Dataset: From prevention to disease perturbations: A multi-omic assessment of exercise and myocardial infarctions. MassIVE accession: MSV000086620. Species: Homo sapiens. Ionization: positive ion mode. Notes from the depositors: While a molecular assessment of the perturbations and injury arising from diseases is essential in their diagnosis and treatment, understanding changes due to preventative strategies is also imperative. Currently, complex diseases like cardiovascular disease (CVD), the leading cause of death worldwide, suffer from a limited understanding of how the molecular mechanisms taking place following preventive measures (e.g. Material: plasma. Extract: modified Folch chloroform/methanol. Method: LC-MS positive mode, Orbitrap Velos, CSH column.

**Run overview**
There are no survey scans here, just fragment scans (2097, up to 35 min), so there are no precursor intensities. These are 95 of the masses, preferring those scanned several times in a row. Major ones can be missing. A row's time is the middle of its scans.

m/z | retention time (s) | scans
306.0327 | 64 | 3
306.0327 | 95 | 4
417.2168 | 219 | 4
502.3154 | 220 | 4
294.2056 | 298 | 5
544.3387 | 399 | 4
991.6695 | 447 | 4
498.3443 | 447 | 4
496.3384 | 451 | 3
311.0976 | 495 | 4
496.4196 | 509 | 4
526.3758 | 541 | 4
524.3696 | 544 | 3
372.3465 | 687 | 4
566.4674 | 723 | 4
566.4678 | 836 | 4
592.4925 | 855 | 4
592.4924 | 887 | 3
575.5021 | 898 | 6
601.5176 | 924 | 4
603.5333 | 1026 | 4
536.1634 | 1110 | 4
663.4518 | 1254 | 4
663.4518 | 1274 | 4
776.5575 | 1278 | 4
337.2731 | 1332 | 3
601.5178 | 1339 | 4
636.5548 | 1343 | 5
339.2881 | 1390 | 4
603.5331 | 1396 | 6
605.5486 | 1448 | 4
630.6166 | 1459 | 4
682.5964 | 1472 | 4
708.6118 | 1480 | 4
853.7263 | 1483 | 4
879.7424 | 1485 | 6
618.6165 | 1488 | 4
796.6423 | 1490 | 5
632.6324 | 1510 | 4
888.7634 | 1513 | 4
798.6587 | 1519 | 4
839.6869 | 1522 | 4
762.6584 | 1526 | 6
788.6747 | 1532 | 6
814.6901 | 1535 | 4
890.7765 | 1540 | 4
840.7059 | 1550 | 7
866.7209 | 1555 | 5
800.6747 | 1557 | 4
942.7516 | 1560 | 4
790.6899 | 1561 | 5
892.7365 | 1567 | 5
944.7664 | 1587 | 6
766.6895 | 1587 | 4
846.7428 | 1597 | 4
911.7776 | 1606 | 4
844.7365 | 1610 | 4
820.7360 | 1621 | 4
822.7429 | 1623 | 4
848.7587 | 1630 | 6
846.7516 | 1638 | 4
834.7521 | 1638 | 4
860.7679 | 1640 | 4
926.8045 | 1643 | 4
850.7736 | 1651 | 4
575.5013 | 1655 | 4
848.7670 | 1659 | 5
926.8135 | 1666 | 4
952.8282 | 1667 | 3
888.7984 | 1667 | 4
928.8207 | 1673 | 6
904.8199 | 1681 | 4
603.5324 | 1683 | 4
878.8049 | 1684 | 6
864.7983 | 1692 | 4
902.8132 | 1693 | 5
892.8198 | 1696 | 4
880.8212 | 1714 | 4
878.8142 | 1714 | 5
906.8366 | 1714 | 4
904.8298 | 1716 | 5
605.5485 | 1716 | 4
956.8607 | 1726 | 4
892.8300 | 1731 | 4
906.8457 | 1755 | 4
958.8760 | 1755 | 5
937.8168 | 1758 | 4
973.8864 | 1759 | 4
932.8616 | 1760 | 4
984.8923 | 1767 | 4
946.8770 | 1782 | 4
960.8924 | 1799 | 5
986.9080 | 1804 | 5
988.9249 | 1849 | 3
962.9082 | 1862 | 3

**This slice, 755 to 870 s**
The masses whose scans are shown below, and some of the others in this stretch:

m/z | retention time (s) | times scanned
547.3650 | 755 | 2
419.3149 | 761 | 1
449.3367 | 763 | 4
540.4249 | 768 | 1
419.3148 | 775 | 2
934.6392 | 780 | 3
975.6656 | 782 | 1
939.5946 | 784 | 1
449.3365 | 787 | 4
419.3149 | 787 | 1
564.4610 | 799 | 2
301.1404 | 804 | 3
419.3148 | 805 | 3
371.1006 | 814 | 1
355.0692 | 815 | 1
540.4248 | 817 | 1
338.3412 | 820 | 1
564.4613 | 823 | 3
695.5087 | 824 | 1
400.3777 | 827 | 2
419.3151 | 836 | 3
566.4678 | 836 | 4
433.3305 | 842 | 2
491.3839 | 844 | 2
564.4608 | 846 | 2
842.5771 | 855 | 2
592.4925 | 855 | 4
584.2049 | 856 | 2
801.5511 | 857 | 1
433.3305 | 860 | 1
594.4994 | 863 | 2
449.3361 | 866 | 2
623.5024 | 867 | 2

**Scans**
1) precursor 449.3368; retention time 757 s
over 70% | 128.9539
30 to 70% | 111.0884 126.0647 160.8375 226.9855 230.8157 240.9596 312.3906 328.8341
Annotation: Tentative composition C26H45N2O4+. This scan alone may not settle the call.

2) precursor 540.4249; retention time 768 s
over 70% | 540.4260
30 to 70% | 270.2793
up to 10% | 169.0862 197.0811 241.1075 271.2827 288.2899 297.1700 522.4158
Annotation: Tentative composition C31H58NO6+. This scan alone may not settle the call.
Peaks:
169.0862 C9H13O3+
197.0811 C10H13O4+
270.2793 C17H36NO+
297.1700 C16H25O5+
540.4260 precursor

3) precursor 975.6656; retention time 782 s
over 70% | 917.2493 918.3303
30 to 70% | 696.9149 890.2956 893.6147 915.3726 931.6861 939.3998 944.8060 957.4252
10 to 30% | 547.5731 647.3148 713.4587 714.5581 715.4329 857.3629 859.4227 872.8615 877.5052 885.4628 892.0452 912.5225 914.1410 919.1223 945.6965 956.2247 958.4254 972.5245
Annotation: Tentative composition C58H91N2O10+. This ion alone may not settle the call. Much of the strong signal is not assigned to this ion.

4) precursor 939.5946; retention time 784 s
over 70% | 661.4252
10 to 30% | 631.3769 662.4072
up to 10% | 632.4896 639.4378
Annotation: Tentatively CC(C)(C)c1cc(CCC(=O)OCC(CO)(COC(=O)CCc2cc(C(C)(C)C)c(O)c(C(C)(C)C)c2)COC(=O)CCc2cc(C(C)(C)C)c(O)c(C(C)(C)C)c2)cc(C(C)(C)C)c1O (C56H84O10, [M+Na]+). This ion alone may not settle the call.
Peaks:
631.3769 C41H52NaO4+
661.4252 C36H62NaO9+

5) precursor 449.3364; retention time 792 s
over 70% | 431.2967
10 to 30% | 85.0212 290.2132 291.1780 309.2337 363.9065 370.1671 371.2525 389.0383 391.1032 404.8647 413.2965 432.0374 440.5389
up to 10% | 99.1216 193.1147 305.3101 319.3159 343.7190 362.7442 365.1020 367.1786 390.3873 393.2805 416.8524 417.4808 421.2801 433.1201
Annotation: Tentative composition C26H45N2O4+. This scan alone may not settle the call. Much of the strong signal is not assigned to this ion.

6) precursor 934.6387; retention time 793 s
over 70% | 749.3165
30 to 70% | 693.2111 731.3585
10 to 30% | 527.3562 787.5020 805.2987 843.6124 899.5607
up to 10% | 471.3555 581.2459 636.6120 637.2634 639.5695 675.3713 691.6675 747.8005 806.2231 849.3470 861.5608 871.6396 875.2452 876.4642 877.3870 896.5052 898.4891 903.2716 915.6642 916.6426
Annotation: Elutes with scan 4, and the two masses fit one molecule, C56H84O10, as [M+Na]+ there and [M+NH4]+ here. So this ion is probably C56H88NO10+.

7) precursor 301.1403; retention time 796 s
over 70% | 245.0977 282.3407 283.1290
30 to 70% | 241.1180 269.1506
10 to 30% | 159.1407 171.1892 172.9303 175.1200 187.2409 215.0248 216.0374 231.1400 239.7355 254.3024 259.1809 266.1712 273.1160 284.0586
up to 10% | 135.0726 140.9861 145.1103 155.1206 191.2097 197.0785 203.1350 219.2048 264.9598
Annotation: Tentative composition C16H22NaO4+.

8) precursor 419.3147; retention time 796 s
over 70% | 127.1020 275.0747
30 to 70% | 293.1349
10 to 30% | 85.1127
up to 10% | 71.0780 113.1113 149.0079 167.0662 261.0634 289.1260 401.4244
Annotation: Tentative composition C26H43O4+. This scan alone may not settle the call. Much of the strong signal is not assigned to this ion.

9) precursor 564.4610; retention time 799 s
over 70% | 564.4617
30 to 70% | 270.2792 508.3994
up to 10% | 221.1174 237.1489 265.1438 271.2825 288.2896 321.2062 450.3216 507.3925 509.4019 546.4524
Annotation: Best formula C34H61NO5 as [M+H]+; not identified further.
Peaks:
221.1174 C13H17O3+
265.1438 C15H21O4+
270.2792 C17H36NO+
321.2062 C19H29O4+
450.3216 C26H44NO5+ loss of C8H18
508.3994 C30H54NO5+ loss of C4H8
546.4524 C34H60NO4+ loss of H2O
564.4617 precursor

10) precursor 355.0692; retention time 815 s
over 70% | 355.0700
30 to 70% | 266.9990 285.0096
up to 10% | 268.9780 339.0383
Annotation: Reads as siloxane background ion.

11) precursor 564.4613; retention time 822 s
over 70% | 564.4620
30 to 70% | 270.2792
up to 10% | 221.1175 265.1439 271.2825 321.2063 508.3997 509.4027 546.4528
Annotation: Best formula C34H61NO5 as [M+H]+; not identified further.
Peaks:
221.1175 C13H17O3+
265.1439 C15H21O4+
270.2792 C17H36NO+
508.3997 C30H54NO5+ loss of C4H8
546.4528 C34H60NO4+ loss of H2O
564.4620 precursor

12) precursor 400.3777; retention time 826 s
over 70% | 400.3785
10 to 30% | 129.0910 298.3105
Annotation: Tentative composition C24H50NO3+.
Peaks:
129.0910 C7H13O2+
298.3105 C19H40NO+ loss of C5H10O2
400.3785 precursor

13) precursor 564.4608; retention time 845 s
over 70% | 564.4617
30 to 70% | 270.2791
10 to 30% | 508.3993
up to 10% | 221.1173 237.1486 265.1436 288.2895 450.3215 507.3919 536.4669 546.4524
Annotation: Formula only (level 4): C34H61NO5, [M+H]+.
Peaks:
221.1173 C13H17O3+
265.1436 C15H21O4+
270.2791 C17H36NO+
450.3215 C26H44NO5+ loss of C8H18
508.3993 C30H54NO5+ loss of C4H8
546.4524 C34H60NO4+ loss of H2O
564.4617 precursor

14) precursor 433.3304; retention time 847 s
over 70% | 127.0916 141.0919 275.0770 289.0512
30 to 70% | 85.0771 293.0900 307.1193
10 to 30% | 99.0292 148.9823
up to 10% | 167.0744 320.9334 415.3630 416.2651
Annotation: Tentative composition C27H45O4+. This scan alone may not settle the call. Much of the strong signal is not assigned to this ion.

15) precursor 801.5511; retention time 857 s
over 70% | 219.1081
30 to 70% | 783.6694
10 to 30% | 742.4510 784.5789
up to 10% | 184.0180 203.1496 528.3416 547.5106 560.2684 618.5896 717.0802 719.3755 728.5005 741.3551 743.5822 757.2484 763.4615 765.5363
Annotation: Tentatively Irganox 3114, CC(C)(C)c1cc(Cn2c(=O)n(Cc3cc(C(C)(C)C)c(O)c(C(C)(C)C)c3)c(=O)n(Cc3cc(C(C)(C)C)c(O)c(C(C)(C)C)c3)c2=O)cc(C(C)(C)C)c1O or a related isomer (C48H69N3O6, [M+NH4]+). This scan alone may not settle the call.
Possible structures for C48H69N3O6 [M+NH4]+ (probability):
Irganox 3114, CC(C)(C)c1cc(Cn2c(=O)n(Cc3cc(C(C)(C)C)c(O)c(C(C)(C)C)c3)c(=O)n(Cc3cc(C(C)(C)C)c(O)c(C(C)(C)C)c3)c2=O)cc(C(C)(C)C)c1O 28%
something else 72%
Peaks:
203.1496 C8H19N4O2+
219.1081 C7H15N4O4+
728.5005 C45H66N3O5+ loss of C3H7NO

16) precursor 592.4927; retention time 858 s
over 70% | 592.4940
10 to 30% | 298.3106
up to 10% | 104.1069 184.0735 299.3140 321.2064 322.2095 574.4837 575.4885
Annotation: Ion C36H66NO5+; neutral C36H65NO5, RDBE 5; structure open.
Peaks:
104.1069 C5H14NO+
298.3106 C19H40NO+
321.2064 C19H29O4+
574.4837 C36H64NO4+ loss of H2O
592.4940 precursor

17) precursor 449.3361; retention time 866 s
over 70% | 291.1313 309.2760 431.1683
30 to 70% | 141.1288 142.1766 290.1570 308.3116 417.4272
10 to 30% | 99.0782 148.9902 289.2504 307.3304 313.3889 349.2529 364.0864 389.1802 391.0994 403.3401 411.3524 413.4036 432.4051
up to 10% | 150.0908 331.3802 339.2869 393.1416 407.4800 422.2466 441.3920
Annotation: Tentative composition C26H45N2O4+. This scan alone may not settle the call. Much of the strong signal is not assigned to this ion.

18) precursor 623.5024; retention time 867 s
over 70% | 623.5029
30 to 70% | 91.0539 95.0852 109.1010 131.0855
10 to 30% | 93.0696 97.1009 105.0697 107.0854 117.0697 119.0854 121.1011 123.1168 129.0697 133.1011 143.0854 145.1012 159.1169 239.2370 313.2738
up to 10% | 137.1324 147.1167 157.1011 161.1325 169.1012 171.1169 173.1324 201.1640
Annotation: C41H67O4+; most likely C41H68O5 as [M+H-H2O]+. No structure assigned. Class: Glycerolipids.
Peaks:
91.0539 C7H7+
93.0696 C7H9+
95.0852 C7H11+
97.1009 C7H13+
105.0697 C8H9+
107.0854 C8H11+
109.1010 C8H13+
117.0697 C9H9+
119.0854 C9H11+
121.1011 C9H13+
123.1168 C9H15+
129.0697 C10H9+
131.0855 C10H11+
133.1011 C10H13+
137.1324 C10H17+
143.0854 C11H11+
145.1012 C11H13+
147.1167 C11H15+
157.1011 C12H13+
159.1169 C12H15+
161.1325 C12H17+
169.1012 C13H13+
171.1169 C13H15+
173.1324 C13H17+
201.1640 C15H21+
239.2370 C16H31O+
313.2738 C19H37O3+
623.5029 precursor

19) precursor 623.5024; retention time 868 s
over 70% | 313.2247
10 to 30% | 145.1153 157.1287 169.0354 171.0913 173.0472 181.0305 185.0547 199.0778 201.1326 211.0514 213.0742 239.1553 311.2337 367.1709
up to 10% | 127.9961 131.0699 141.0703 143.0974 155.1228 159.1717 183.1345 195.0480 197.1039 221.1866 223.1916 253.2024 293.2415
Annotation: Ion formula C41H67O4+; adduct and structure open. This scan alone may not settle the call. Much of the strong signal is not assigned to this ion.

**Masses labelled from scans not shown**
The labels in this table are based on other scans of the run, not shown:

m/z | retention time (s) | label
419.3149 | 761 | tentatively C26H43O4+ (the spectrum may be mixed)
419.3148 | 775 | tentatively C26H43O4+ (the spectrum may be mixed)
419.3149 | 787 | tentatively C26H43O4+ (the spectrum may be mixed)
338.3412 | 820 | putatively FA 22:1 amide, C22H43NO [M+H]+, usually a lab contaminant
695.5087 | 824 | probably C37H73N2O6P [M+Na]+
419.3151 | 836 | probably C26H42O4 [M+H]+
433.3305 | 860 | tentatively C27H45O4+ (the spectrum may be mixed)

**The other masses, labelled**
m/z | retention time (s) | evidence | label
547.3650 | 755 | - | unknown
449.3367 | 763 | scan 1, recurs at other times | tentatively C26H45N2O4+ (perhaps background, or a peak's tail)
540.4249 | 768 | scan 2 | tentatively C31H58NO6+
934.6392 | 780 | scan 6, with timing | probably [M+NH4]+ of the molecule that gives 939.5946 (C56H84O10), usually a lab contaminant
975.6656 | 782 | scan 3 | tentatively C58H91N2O10+ (the spectrum may be mixed)
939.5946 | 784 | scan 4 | tentatively CC(C)(C)c1cc(CCC(=O)OCC(CO)(COC(=O)CCc2cc(C(C)(C)C)c(O)c(C(C)(C)C)c2)COC(=O)CCc2cc(C(C)(C)C)c(O)c(C(C)(C)C)c2)cc(C(C)(C)C)c1O, C56H84O10 [M+Na]+, usually a lab contaminant
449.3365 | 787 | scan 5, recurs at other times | tentatively C26H45N2O4+ (the spectrum may be mixed) (perhaps background, or a peak's tail)
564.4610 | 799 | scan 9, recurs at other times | probably C34H61NO5 [M+H]+ (perhaps background, or a peak's tail)
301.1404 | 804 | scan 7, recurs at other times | tentatively C16H22NaO4+ (perhaps background, or a peak's tail)
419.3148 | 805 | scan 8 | tentatively C26H43O4+ (the spectrum may be mixed)
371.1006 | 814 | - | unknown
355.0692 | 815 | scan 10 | probably a siloxane background ion
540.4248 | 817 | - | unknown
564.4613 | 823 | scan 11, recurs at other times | probably C34H61NO5 [M+H]+ (perhaps background, or a peak's tail)
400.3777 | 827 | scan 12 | tentatively C24H50NO3+
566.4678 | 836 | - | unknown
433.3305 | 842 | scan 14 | tentatively C27H45O4+ (the spectrum may be mixed)
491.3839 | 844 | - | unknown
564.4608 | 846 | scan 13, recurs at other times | probably C34H61NO5 [M+H]+ (perhaps background, or a peak's tail)
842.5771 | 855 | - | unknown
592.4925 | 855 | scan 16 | C36H66NO5+
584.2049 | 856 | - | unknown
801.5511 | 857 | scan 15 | tentatively Irganox 3114 or an isomer, C48H69N3O6 [M+NH4]+, usually a lab contaminant
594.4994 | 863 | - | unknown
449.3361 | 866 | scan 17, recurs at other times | tentatively C26H45N2O4+ (the spectrum may be mixed) (perhaps background, or a peak's tail)
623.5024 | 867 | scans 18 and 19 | probably C41H68O5 [M+H-H2O]+

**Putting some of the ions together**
- At 784 s, 2 masses probably come from one molecule, tentatively CC(C)(C)c1cc(CCC(=O)OCC(CO)(COC(=O)CCc2cc(C(C)(C)C)c(O)c(C(C)(C)C)c2)COC(=O)CCc2cc(C(C)(C)C)c(O)c(C(C)(C)C)c2)cc(C(C)(C)C)c1O (C56H84O10), usually a lab contaminant: 939.5946 [M+Na]+ and 934.6392 [M+NH4]+.